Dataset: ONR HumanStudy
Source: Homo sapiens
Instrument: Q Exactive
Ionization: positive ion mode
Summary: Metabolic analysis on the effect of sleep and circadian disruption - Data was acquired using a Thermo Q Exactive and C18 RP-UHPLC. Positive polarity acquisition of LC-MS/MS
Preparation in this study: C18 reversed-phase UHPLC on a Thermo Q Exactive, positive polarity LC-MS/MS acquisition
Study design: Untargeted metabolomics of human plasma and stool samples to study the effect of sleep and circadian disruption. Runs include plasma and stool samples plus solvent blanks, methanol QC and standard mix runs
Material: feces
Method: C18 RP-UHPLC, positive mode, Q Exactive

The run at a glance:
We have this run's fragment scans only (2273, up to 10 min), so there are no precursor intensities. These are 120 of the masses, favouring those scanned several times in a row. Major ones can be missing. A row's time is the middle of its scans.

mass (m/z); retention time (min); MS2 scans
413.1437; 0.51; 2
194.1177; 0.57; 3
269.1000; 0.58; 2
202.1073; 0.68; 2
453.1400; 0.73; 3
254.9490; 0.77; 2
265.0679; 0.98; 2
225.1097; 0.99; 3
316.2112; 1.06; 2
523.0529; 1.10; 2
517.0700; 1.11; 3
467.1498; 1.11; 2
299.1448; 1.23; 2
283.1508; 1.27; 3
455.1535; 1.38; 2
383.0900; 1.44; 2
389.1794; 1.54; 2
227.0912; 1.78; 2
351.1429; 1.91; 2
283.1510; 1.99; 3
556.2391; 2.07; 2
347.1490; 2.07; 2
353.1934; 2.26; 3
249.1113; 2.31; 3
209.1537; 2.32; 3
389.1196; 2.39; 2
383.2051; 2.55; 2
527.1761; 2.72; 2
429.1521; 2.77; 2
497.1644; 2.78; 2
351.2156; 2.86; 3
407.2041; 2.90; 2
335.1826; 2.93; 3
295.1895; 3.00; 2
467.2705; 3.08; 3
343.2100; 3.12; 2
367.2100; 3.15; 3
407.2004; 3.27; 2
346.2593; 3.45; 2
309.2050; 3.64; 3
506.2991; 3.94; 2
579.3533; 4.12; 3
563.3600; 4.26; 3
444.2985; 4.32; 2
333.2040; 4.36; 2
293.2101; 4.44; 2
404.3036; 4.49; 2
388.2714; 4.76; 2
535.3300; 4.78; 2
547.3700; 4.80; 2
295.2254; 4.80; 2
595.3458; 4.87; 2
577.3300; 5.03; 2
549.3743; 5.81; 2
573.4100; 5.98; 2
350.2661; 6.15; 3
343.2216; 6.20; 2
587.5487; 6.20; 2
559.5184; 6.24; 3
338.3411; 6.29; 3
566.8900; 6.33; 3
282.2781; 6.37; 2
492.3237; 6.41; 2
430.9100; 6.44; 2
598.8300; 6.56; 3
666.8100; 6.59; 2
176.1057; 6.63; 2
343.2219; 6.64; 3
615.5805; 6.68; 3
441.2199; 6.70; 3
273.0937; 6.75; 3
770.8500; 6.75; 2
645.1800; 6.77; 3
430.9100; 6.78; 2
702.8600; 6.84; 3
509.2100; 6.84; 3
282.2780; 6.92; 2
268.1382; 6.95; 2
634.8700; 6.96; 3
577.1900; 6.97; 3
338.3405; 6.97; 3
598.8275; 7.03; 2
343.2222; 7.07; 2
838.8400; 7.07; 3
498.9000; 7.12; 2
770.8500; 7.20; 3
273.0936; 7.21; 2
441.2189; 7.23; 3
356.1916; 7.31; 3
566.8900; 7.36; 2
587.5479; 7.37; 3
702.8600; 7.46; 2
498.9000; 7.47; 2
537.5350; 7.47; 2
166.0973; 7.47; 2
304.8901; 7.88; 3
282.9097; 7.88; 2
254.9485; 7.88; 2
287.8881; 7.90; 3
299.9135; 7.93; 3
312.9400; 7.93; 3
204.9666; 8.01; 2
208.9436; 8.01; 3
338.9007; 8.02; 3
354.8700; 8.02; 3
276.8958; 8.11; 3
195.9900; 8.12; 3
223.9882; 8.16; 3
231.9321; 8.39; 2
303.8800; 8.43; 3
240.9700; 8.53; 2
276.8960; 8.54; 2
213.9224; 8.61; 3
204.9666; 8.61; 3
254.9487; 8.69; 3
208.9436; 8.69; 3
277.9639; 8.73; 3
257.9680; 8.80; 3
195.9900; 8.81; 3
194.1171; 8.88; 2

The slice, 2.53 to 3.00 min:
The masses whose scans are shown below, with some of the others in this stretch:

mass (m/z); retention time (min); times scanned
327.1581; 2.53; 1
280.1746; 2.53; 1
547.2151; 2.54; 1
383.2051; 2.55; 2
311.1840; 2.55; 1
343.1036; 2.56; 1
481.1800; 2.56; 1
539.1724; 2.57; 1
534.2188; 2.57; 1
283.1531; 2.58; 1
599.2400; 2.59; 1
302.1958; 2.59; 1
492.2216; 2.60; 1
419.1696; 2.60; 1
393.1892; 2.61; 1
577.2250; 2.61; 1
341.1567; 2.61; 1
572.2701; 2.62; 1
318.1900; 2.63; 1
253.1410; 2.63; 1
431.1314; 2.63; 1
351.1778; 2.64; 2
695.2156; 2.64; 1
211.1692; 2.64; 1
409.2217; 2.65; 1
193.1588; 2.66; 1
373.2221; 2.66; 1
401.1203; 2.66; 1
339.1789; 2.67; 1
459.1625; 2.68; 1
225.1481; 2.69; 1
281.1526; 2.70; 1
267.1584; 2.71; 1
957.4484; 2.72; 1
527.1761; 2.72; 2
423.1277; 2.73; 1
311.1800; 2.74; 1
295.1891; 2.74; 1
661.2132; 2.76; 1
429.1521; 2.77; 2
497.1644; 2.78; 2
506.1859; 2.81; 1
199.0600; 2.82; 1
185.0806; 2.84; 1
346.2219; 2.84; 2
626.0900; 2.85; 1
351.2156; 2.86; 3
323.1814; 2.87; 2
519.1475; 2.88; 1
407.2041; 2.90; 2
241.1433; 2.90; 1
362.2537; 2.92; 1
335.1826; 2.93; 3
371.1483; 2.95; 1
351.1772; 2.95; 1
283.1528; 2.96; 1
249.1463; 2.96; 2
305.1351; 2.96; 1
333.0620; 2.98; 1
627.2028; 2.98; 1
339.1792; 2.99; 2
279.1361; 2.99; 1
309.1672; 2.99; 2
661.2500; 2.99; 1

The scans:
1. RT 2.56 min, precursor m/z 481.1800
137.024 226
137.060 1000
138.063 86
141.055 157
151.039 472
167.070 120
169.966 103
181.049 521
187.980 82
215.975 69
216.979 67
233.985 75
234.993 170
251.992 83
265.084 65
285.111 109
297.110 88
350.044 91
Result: Ion formula probably C27H29O8+. A better scan would help confirm this. Estimated probability 0.51.
Annotated peaks: m/z 137.024 C7H5O3+ | m/z 137.060 C8H9O2+ | m/z 141.055 C7H9O3+ | m/z 151.039 C8H7O3+ | m/z 167.070 C9H11O3+ | m/z 181.049 C9H9O4+ | m/z 265.084 C17H13O3+ | m/z 285.111 C17H17O4+ | m/z 297.110 C18H17O4+

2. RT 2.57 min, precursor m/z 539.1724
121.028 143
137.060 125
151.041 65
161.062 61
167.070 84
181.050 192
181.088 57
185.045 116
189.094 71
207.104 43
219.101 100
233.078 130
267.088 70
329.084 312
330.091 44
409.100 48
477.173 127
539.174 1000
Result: Ion formula probably C23H32NaO13+. Estimated probability 0.57.
Annotated peaks: m/z 121.028 C7H5O2+ | m/z 137.060 C8H9O2+ | m/z 167.070 C9H11O3+ | m/z 181.050 C9H9O4+ | m/z 185.045 C8H9O5+ | m/z 219.101 C13H15O3+ | m/z 233.078 C11H14NaO4+ | m/z 267.088 C13H15O6+ | m/z 409.100 C15H21O13+ | m/z 477.173 C22H30NaO10+ | m/z 539.174 C23H32NaO13+ (precursor)

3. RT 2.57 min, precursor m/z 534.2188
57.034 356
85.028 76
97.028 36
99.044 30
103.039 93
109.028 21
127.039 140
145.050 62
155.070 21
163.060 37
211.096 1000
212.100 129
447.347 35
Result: C23H36NO13+; most likely C23H32O13 as [M+NH4]+. No structure assigned. Estimated probability 0.89.
Annotated peaks: m/z 57.034 C3H5O+ | m/z 85.028 C4H5O2+ | m/z 103.039 C4H7O3+ | m/z 127.039 C6H7O3+ | m/z 145.050 C6H9O4+ | m/z 211.096 C11H15O4+

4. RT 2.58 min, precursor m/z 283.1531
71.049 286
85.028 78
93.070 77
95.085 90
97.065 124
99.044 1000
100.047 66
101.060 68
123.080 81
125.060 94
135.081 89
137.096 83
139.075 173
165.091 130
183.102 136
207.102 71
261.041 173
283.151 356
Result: Composition C15H23O5+; not identified further. Estimated probability 0.99.
Ranked candidates for C15H22O5 [M+H]+: 2,5,8,11,14-Pentadecanepentone, CC(=O)CCC(=O)CCC(=O)CCC(=O)CCC(C)=O (0.13) | 4,4-bis(2-oxopropyl)nonane-2,5,8-trione, CC(=O)CCC(=O)C(CC(C)=O)(CC(C)=O)CC(C)=O (0.07) | not listed (0.80)
Annotated peaks: m/z 71.049 C4H7O+ | m/z 85.028 C4H5O2+ | m/z 93.070 C7H9+ | m/z 95.085 C7H11+ | m/z 97.065 C6H9O+ | m/z 99.044 C5H7O2+ | m/z 101.060 C5H9O2+ | m/z 123.080 C8H11O+ | m/z 125.060 C7H9O2+ | m/z 135.081 C9H11O+ | m/z 137.096 C9H13O+ | m/z 139.075 C8H11O2+ | m/z 165.091 C10H13O2+ | m/z 183.102 C10H15O3+ | m/z 207.102 C12H15O3+ | m/z 283.151 C15H23O5+ (precursor)

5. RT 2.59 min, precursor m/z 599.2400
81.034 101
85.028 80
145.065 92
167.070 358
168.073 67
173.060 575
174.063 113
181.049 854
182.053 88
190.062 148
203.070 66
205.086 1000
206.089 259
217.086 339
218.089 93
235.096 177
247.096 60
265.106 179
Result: C28H39O14+; most likely C28H38O14 as [M+H]+. No structure assigned. Estimated probability 0.98. Likely class: Lignan glycosides.
Annotated peaks: m/z 81.034 C5H5O+ | m/z 85.028 C4H5O2+ | m/z 145.065 C10H9O+ | m/z 167.070 C9H11O3+ | m/z 173.060 C11H9O2+ | m/z 181.049 C9H9O4+ | m/z 203.070 C12H11O3+ | m/z 205.086 C12H13O3+ | m/z 217.086 C13H13O3+ | m/z 235.096 C13H15O4+ | m/z 247.096 C14H15O4+ | m/z 265.106 C14H17O5+

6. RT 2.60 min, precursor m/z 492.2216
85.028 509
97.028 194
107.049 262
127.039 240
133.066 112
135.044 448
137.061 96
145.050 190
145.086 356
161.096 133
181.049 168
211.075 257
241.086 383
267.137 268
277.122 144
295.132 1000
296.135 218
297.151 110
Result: By mass alone: 85.028 C4H5O2+. Ranked ion formulas (unconfirmed): C25H34NO9+ 0.31. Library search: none.

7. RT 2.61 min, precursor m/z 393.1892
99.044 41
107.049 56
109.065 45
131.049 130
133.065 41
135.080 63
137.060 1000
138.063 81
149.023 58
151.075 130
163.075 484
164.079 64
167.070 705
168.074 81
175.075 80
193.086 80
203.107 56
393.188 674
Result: C21H29O7+; most likely C21H28O7 as [M+H]+. No structure assigned. Estimated probability 0.99. Likely class: Dibenzylbutane lignans.
Ranked candidates for C21H28O7 [M+H]+: COc1cc(CC(CO)C(CO)Cc2cc(OC)c(O)c(OC)c2)ccc1O (0.44) | not listed (0.56)
Annotated peaks: m/z 99.044 C5H7O2+ | m/z 107.049 C7H7O+ | m/z 109.065 C7H9O+ | m/z 131.049 C9H7O+ | m/z 133.065 C9H9O+ | m/z 135.080 C9H11O+ | m/z 137.060 C8H9O2+ | m/z 149.023 C8H5O3+ | m/z 151.075 C9H11O2+ | m/z 163.075 C10H11O2+ | m/z 167.070 C9H11O3+ | m/z 175.075 C11H11O2+ | m/z 193.086 C11H13O3+ | m/z 203.107 C13H15O2+ | m/z 393.188 C21H29O7+ (precursor)

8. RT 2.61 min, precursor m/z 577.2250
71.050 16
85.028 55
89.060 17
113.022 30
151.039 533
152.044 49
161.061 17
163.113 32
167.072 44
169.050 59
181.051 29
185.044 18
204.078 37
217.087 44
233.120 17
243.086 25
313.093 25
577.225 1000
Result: Ion formula probably C27H38NaO12+. A better scan would help confirm this. Estimated probability 0.62.
Annotated peaks: m/z 85.028 C4H5O2+ | m/z 151.039 C8H7O3+ | m/z 169.050 C8H9O4+ | m/z 181.051 C9H9O4+ | m/z 217.087 C13H13O3+ | m/z 313.093 C14H17O8+ | m/z 577.225 C27H38NaO12+ (precursor)

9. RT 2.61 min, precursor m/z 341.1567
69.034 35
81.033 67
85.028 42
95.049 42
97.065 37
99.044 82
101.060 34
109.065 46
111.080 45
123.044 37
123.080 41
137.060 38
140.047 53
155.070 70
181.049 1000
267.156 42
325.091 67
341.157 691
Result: Ranked ion formulas (unconfirmed): C15H26NaO7+ 0.11. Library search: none.

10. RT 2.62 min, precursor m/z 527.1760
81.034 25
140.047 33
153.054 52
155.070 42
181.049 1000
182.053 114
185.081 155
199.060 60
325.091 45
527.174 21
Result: Tentatively COc1cc(C(=O)OCC2OC(Oc3cc(OC)c(OC)c(OC)c3)C(O)C(O)C2O)cc(OC)c1O or a related isomer (C24H30O13, [M+H]+). Estimated probability 0.53. Likely class: Tannins.
Ranked candidates for C24H30O13 [M+H]+: COc1cc(C(=O)OCC2OC(Oc3cc(OC)c(OC)c(OC)c3)C(O)C(O)C2O)cc(OC)c1O (0.12) | COc1cc(OC)c(OC2OC(COC(=O)c3cc(OC)c(O)c(OC)c3)C(O)C(O)C2O)c(OC)c1 (in silico) (0.04) | not listed (0.84)
Annotated peaks: m/z 153.054 C8H9O3+ | m/z 155.070 C8H11O3+ | m/z 181.049 C9H9O4+ | m/z 185.081 C9H13O4+ | m/z 199.060 C9H11O5+ | m/z 325.091 C15H17O8+ | m/z 527.174 C24H31O13+ (precursor)

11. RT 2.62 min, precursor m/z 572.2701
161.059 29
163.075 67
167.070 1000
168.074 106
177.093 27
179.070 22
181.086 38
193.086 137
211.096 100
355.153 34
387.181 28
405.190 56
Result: Tentatively Ssioriside, COc1cc(CC(CO)C(COC2OCC(O)C(O)C2O)Cc2cc(OC)c(O)c(OC)c2)cc(OC)c1O or a related isomer (C27H38O12, [M+NH4]+). Estimated probability 0.64.
Annotated peaks: m/z 163.075 C10H11O2+ | m/z 167.070 C9H11O3+ | m/z 193.086 C11H13O3+ | m/z 211.096 C11H15O4+ | m/z 405.190 C22H29O7+

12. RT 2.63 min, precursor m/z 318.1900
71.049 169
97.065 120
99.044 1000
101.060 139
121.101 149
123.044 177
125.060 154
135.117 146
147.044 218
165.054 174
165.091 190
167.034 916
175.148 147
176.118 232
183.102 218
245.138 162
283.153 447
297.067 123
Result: C15H28NO6+; most likely C15H24O6 as [M+NH4]+. No structure assigned. Estimated probability 0.87.
Annotated peaks: m/z 71.049 C4H7O+ | m/z 97.065 C6H9O+ | m/z 99.044 C5H7O2+ | m/z 101.060 C5H9O2+ | m/z 121.101 C9H13+ | m/z 123.044 C7H7O2+ | m/z 125.060 C7H9O2+ | m/z 135.117 C10H15+ | m/z 147.044 C9H7O2+ | m/z 165.054 C9H9O3+ | m/z 165.091 C10H13O2+ | m/z 167.034 C8H7O4+ | m/z 175.148 C13H19+ | m/z 183.102 C10H15O3+ | m/z 245.138 C12H21O5+ | m/z 283.153 C15H23O5+

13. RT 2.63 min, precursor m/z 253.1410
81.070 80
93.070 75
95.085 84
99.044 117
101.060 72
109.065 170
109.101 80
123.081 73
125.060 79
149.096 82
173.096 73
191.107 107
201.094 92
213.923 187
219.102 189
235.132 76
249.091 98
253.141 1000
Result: Ion formula probably C14H21O4+. A better scan would help confirm this. Estimated probability 0.60.
Annotated peaks: m/z 81.070 C6H9+ | m/z 93.070 C7H9+ | m/z 95.085 C7H11+ | m/z 99.044 C5H7O2+ | m/z 101.060 C5H9O2+ | m/z 109.065 C7H9O+ | m/z 109.101 C8H13+ | m/z 123.081 C8H11O+ | m/z 125.060 C7H9O2+ | m/z 149.096 C10H13O+ | m/z 173.096 C12H13O+ | m/z 191.107 C12H15O2+ | m/z 219.102 C13H15O3+ | m/z 235.132 C14H19O3+ | m/z 253.141 C14H21O4+ (precursor)

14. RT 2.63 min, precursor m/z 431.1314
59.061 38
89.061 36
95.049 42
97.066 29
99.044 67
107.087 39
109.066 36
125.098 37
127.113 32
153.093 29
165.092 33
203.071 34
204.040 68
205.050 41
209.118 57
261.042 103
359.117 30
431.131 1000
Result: By mass alone: 127.113 C8H15O+, 107.087 C8H11+, 89.061 C4H9O2+, 59.061 C2H7N2+. Commonly read as 89.061 (polyethylene glycol unit), though other structures fit. No confident formula. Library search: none.

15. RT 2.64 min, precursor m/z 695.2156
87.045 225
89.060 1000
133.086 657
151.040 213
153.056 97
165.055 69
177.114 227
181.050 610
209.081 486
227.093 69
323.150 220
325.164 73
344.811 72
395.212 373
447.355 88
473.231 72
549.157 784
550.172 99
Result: C30H40NaO17+; most likely C30H40O17 as [M+Na]+. No structure assigned. Estimated probability 0.89. Likely class: Tannins. Another ion of the same compound would help confirm this.
Annotated peaks: m/z 87.045 C4H7O2+ | m/z 89.060 C4H9O2+ | m/z 133.086 C6H13O3+ | m/z 151.040 C8H7O3+ | m/z 165.055 C9H9O3+ | m/z 181.050 C9H9O4+ | m/z 209.081 C11H13O4+ | m/z 227.093 C11H15O5+ | m/z 323.150 C17H23O6+ | m/z 549.157 C24H30NaO13+

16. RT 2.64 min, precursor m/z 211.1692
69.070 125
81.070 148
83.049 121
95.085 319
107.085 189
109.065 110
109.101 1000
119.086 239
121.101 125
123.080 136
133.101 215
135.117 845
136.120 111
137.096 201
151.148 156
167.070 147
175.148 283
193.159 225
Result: C13H23O2+; most likely C13H22O2 as [M+H]+. No structure assigned. Estimated probability 0.83.
Annotated peaks: m/z 69.070 C5H9+ | m/z 81.070 C6H9+ | m/z 83.049 C5H7O+ | m/z 95.085 C7H11+ | m/z 107.085 C8H11+ | m/z 109.065 C7H9O+ | m/z 109.101 C8H13+ | m/z 121.101 C9H13+ | m/z 123.080 C8H11O+ | m/z 133.101 C10H13+ | m/z 135.117 C10H15+ | m/z 137.096 C9H13O+ | m/z 151.148 C11H19+ | m/z 175.148 C13H19+ | m/z 193.159 C13H21O+

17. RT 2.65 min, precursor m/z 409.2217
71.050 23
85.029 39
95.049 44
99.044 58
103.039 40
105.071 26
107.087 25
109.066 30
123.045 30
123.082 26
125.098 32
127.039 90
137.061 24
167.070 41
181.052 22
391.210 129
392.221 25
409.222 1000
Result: C20H34NaO7+; most likely C20H34O7 as [M+Na]+. No structure assigned. Estimated probability 0.83.
Annotated peaks: m/z 71.050 C4H7O+ | m/z 85.029 C4H5O2+ | m/z 95.049 C6H7O+ | m/z 99.044 C5H7O2+ | m/z 103.039 C4H7O3+ | m/z 105.071 C8H9+ | m/z 107.087 C8H11+ | m/z 109.066 C7H9O+ | m/z 123.045 C7H7O2+ | m/z 123.082 C8H11O+ | m/z 127.039 C6H7O3+ | m/z 167.070 C9H11O3+ | m/z 391.210 C20H32NaO6+ | m/z 409.222 C20H34NaO7+ (precursor)

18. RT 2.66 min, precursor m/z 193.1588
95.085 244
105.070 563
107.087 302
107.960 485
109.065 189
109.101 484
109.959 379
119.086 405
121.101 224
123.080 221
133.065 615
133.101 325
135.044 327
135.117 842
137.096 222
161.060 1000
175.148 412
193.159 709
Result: Comes out with scan 16, and the two masses fit one molecule, C13H22O2, as [M+H]+ there and [M+H-H2O]+ here. The ion is then C13H21O+.
Annotated peaks: m/z 95.085 C7H11+ | m/z 105.070 C8H9+ | m/z 107.087 C8H11+ | m/z 109.065 C7H9O+ | m/z 109.101 C8H13+ | m/z 119.086 C9H11+ | m/z 121.101 C9H13+ | m/z 123.080 C8H11O+ | m/z 133.101 C10H13+ | m/z 135.117 C10H15+ | m/z 137.096 C9H13O+ | m/z 175.148 C13H19+ | m/z 193.159 C13H21O+ (precursor)

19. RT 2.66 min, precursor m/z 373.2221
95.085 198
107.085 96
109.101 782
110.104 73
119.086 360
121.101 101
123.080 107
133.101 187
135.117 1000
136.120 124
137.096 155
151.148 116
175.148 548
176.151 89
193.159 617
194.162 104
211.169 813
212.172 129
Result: C19H33O7+; most likely C19H32O7 as [M+H]+. No structure assigned. Estimated probability 0.98. Likely class: Fatty Acyls.
Ranked candidates for C19H32O7 [M+H]+: CC1=CC(=O)CC(C)(C)C1CCC(C)OC1OC(CO)C(O)C(O)C1O (0.12) | not listed (0.88)
Annotated peaks: m/z 95.085 C7H11+ | m/z 107.085 C8H11+ | m/z 109.101 C8H13+ | m/z 119.086 C9H11+ | m/z 121.101 C9H13+ | m/z 123.080 C8H11O+ | m/z 133.101 C10H13+ | m/z 135.117 C10H15+ | m/z 137.096 C9H13O+ | m/z 151.148 C11H19+ | m/z 175.148 C13H19+ | m/z 193.159 C13H21O+ | m/z 211.169 C13H23O2+

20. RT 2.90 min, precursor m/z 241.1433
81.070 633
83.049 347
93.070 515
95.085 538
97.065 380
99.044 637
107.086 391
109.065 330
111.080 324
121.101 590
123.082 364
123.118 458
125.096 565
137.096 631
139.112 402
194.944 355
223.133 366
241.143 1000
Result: Composition C13H21O4+; not identified further. Estimated probability 0.93.
Annotated peaks: m/z 81.070 C6H9+ | m/z 83.049 C5H7O+ | m/z 93.070 C7H9+ | m/z 95.085 C7H11+ | m/z 97.065 C6H9O+ | m/z 99.044 C5H7O2+ | m/z 107.086 C8H11+ | m/z 109.065 C7H9O+ | m/z 111.080 C7H11O+ | m/z 121.101 C9H13+ | m/z 123.082 C8H11O+ | m/z 123.118 C9H15+ | m/z 137.096 C9H13O+ | m/z 139.112 C9H15O+ | m/z 223.133 C13H19O3+ | m/z 241.143 C13H21O4+ (precursor)

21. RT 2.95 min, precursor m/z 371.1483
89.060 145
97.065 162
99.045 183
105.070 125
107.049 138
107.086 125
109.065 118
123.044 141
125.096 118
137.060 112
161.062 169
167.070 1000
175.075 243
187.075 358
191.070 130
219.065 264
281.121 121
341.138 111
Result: Ion formula probably C21H23O6+. A better scan would help confirm this. Estimated probability 0.86.
Ranked candidates for C21H24O7 [M+H-H2O]+: Simulanol, COc1cc(C2Oc3c(OC)cc(C=CCO)cc3C2CO)cc(OC)c1O (0.16) | not listed (0.84)
Annotated peaks: m/z 97.065 C6H9O+ | m/z 99.045 C5H7O2+ | m/z 105.070 C8H9+ | m/z 107.049 C7H7O+ | m/z 107.086 C8H11+ | m/z 109.065 C7H9O+ | m/z 123.044 C7H7O2+ | m/z 137.060 C8H9O2+ | m/z 167.070 C9H11O3+ | m/z 175.075 C11H11O2+ | m/z 187.075 C12H11O2+ | m/z 191.070 C11H11O3+ | m/z 219.065 C12H11O4+ | m/z 341.138 C20H21O5+

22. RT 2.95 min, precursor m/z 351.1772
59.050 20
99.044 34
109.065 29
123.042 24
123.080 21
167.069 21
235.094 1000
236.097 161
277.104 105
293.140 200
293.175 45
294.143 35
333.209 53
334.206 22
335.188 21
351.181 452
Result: C17H28NaO6+; most likely C17H28O6 as [M+Na]+. No structure assigned. Estimated probability 0.88.
Annotated peaks: m/z 235.094 C11H16NaO4+ | m/z 277.104 C13H18NaO5+ | m/z 293.175 C17H25O4+ | m/z 351.181 C17H28NaO6+ (precursor)

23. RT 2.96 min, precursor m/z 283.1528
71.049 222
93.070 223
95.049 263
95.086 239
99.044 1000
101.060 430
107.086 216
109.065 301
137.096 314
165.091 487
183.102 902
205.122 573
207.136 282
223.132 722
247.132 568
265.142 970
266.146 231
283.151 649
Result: Composition C15H23O5+; not identified further. Estimated probability 1.00.
Annotated peaks: m/z 71.049 C4H7O+ | m/z 93.070 C7H9+ | m/z 95.049 C6H7O+ | m/z 95.086 C7H11+ | m/z 99.044 C5H7O2+ | m/z 101.060 C5H9O2+ | m/z 107.086 C8H11+ | m/z 109.065 C7H9O+ | m/z 137.096 C9H13O+ | m/z 165.091 C10H13O2+ | m/z 183.102 C10H15O3+ | m/z 205.122 C13H17O2+ | m/z 207.136 C13H19O2+ | m/z 223.132 C13H19O3+ | m/z 247.132 C15H19O3+ | m/z 265.142 C15H21O4+ | m/z 283.151 C15H23O5+ (precursor)

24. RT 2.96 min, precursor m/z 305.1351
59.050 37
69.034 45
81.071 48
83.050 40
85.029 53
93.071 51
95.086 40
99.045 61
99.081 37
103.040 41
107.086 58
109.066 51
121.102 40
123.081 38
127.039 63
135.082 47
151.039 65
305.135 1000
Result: C15H22NaO5+; most likely C15H22O5 as [M+Na]+. No structure assigned. A better scan would help confirm this. Estimated probability 0.88.
Annotated peaks: m/z 59.050 C3H7O+ | m/z 69.034 C4H5O+ | m/z 81.071 C6H9+ | m/z 83.050 C5H7O+ | m/z 85.029 C4H5O2+ | m/z 93.071 C7H9+ | m/z 95.086 C7H11+ | m/z 99.045 C5H7O2+ | m/z 99.081 C6H11O+ | m/z 103.040 C4H7O3+ | m/z 107.086 C8H11+ | m/z 109.066 C7H9O+ | m/z 121.102 C9H13+ | m/z 123.081 C8H11O+ | m/z 127.039 C6H7O3+ | m/z 135.082 C9H11O+ | m/z 151.039 C8H7O3+ | m/z 305.135 C15H22NaO5+ (precursor)

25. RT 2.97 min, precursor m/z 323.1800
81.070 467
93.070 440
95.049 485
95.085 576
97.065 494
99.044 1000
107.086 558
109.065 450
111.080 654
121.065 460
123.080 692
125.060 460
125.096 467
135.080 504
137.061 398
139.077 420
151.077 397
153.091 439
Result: By mass alone: 107.086 C8H11+, 81.070 C6H9+. No confident formula. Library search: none.

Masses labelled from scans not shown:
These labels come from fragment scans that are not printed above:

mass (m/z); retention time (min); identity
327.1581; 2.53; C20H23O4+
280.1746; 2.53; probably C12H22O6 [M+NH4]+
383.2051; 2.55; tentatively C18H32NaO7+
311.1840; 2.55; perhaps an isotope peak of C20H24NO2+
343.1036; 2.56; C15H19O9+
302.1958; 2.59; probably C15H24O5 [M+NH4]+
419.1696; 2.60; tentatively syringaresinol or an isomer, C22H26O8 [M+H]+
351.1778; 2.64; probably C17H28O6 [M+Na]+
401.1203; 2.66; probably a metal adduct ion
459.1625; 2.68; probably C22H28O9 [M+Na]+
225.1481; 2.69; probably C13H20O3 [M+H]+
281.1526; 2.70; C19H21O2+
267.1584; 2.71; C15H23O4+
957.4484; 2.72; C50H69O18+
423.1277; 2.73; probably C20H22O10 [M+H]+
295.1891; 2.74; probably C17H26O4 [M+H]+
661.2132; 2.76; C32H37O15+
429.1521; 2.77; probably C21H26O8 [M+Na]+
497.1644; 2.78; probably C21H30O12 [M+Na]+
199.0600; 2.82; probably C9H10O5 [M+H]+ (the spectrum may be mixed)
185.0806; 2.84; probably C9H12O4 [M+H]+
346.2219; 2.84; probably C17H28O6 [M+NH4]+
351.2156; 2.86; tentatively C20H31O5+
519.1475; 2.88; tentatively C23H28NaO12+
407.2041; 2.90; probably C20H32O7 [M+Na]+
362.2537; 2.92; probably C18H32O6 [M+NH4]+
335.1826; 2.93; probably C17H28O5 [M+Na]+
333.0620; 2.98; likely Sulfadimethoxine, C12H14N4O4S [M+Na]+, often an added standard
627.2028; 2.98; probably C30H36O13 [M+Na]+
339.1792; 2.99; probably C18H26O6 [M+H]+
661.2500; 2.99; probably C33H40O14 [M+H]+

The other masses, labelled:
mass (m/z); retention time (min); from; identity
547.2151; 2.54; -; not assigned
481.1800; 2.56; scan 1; tentatively C27H29O8+
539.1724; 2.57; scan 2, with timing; probably [M+Na]+ of the molecule that gives 534.2188 (C23H32O13)
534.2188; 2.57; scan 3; probably C23H32O13 [M+NH4]+
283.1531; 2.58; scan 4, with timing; probably [M+H-H2O]+ of the molecule that gives 318.1900 (C15H24O6)
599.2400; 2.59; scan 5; probably C28H38O14 [M+H]+
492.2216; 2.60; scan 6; not assigned
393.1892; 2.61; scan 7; probably C21H28O7 [M+H]+
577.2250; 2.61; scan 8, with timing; probably [M+Na]+ of the molecule that gives 572.2701 (tentatively Ssioriside or an isomer)
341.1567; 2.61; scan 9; not assigned
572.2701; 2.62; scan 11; tentatively Ssioriside or an isomer, C27H38O12 [M+NH4]+
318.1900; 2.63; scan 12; probably C15H24O6 [M+NH4]+
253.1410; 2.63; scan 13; tentatively C14H21O4+
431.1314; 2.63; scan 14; not assigned
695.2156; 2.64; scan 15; probably C30H40O17 [M+Na]+
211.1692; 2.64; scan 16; probably C13H22O2 [M+H]+
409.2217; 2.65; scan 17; probably C20H34O7 [M+Na]+
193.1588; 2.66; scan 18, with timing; probably [M+H-H2O]+ of the molecule that gives 211.1692 (C13H22O2)
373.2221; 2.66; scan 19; probably C19H32O7 [M+H]+
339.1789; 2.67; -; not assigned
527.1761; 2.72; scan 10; tentatively COc1cc(C(=O)OCC2OC(Oc3cc(OC)c(OC)c(OC)c3)C(O)C(O)C2O)cc(OC)c1O or an isomer, C24H30O13 [M+H]+
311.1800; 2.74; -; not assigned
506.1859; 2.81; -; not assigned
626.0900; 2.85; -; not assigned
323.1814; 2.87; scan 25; not assigned
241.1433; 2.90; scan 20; C13H21O4+
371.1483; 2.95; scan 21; tentatively C21H23O6+
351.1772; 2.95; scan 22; probably C17H28O6 [M+Na]+
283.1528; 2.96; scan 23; C15H23O5+
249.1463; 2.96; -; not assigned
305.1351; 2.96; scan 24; probably C15H22O5 [M+Na]+
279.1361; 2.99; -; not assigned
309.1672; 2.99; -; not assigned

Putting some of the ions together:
- At 2.57 min, 2 masses probably come from one molecule, C23H32O13: 534.2188 [M+NH4]+ and 539.1724 [M+Na]+.
- At 2.62 min, 2 masses probably come from one molecule, tentatively Ssioriside or an isomer (C27H38O12): 572.2701 [M+NH4]+ and 577.2250 [M+Na]+.
- At 2.63 min, 2 masses probably come from one molecule, C15H24O6: 318.1900 [M+NH4]+ and 283.1531 [M+H-H2O]+.
- At 2.64 min, 2 masses probably come from one molecule, C13H22O2: 211.1692 [M+H]+ and 193.1588 [M+H-H2O]+.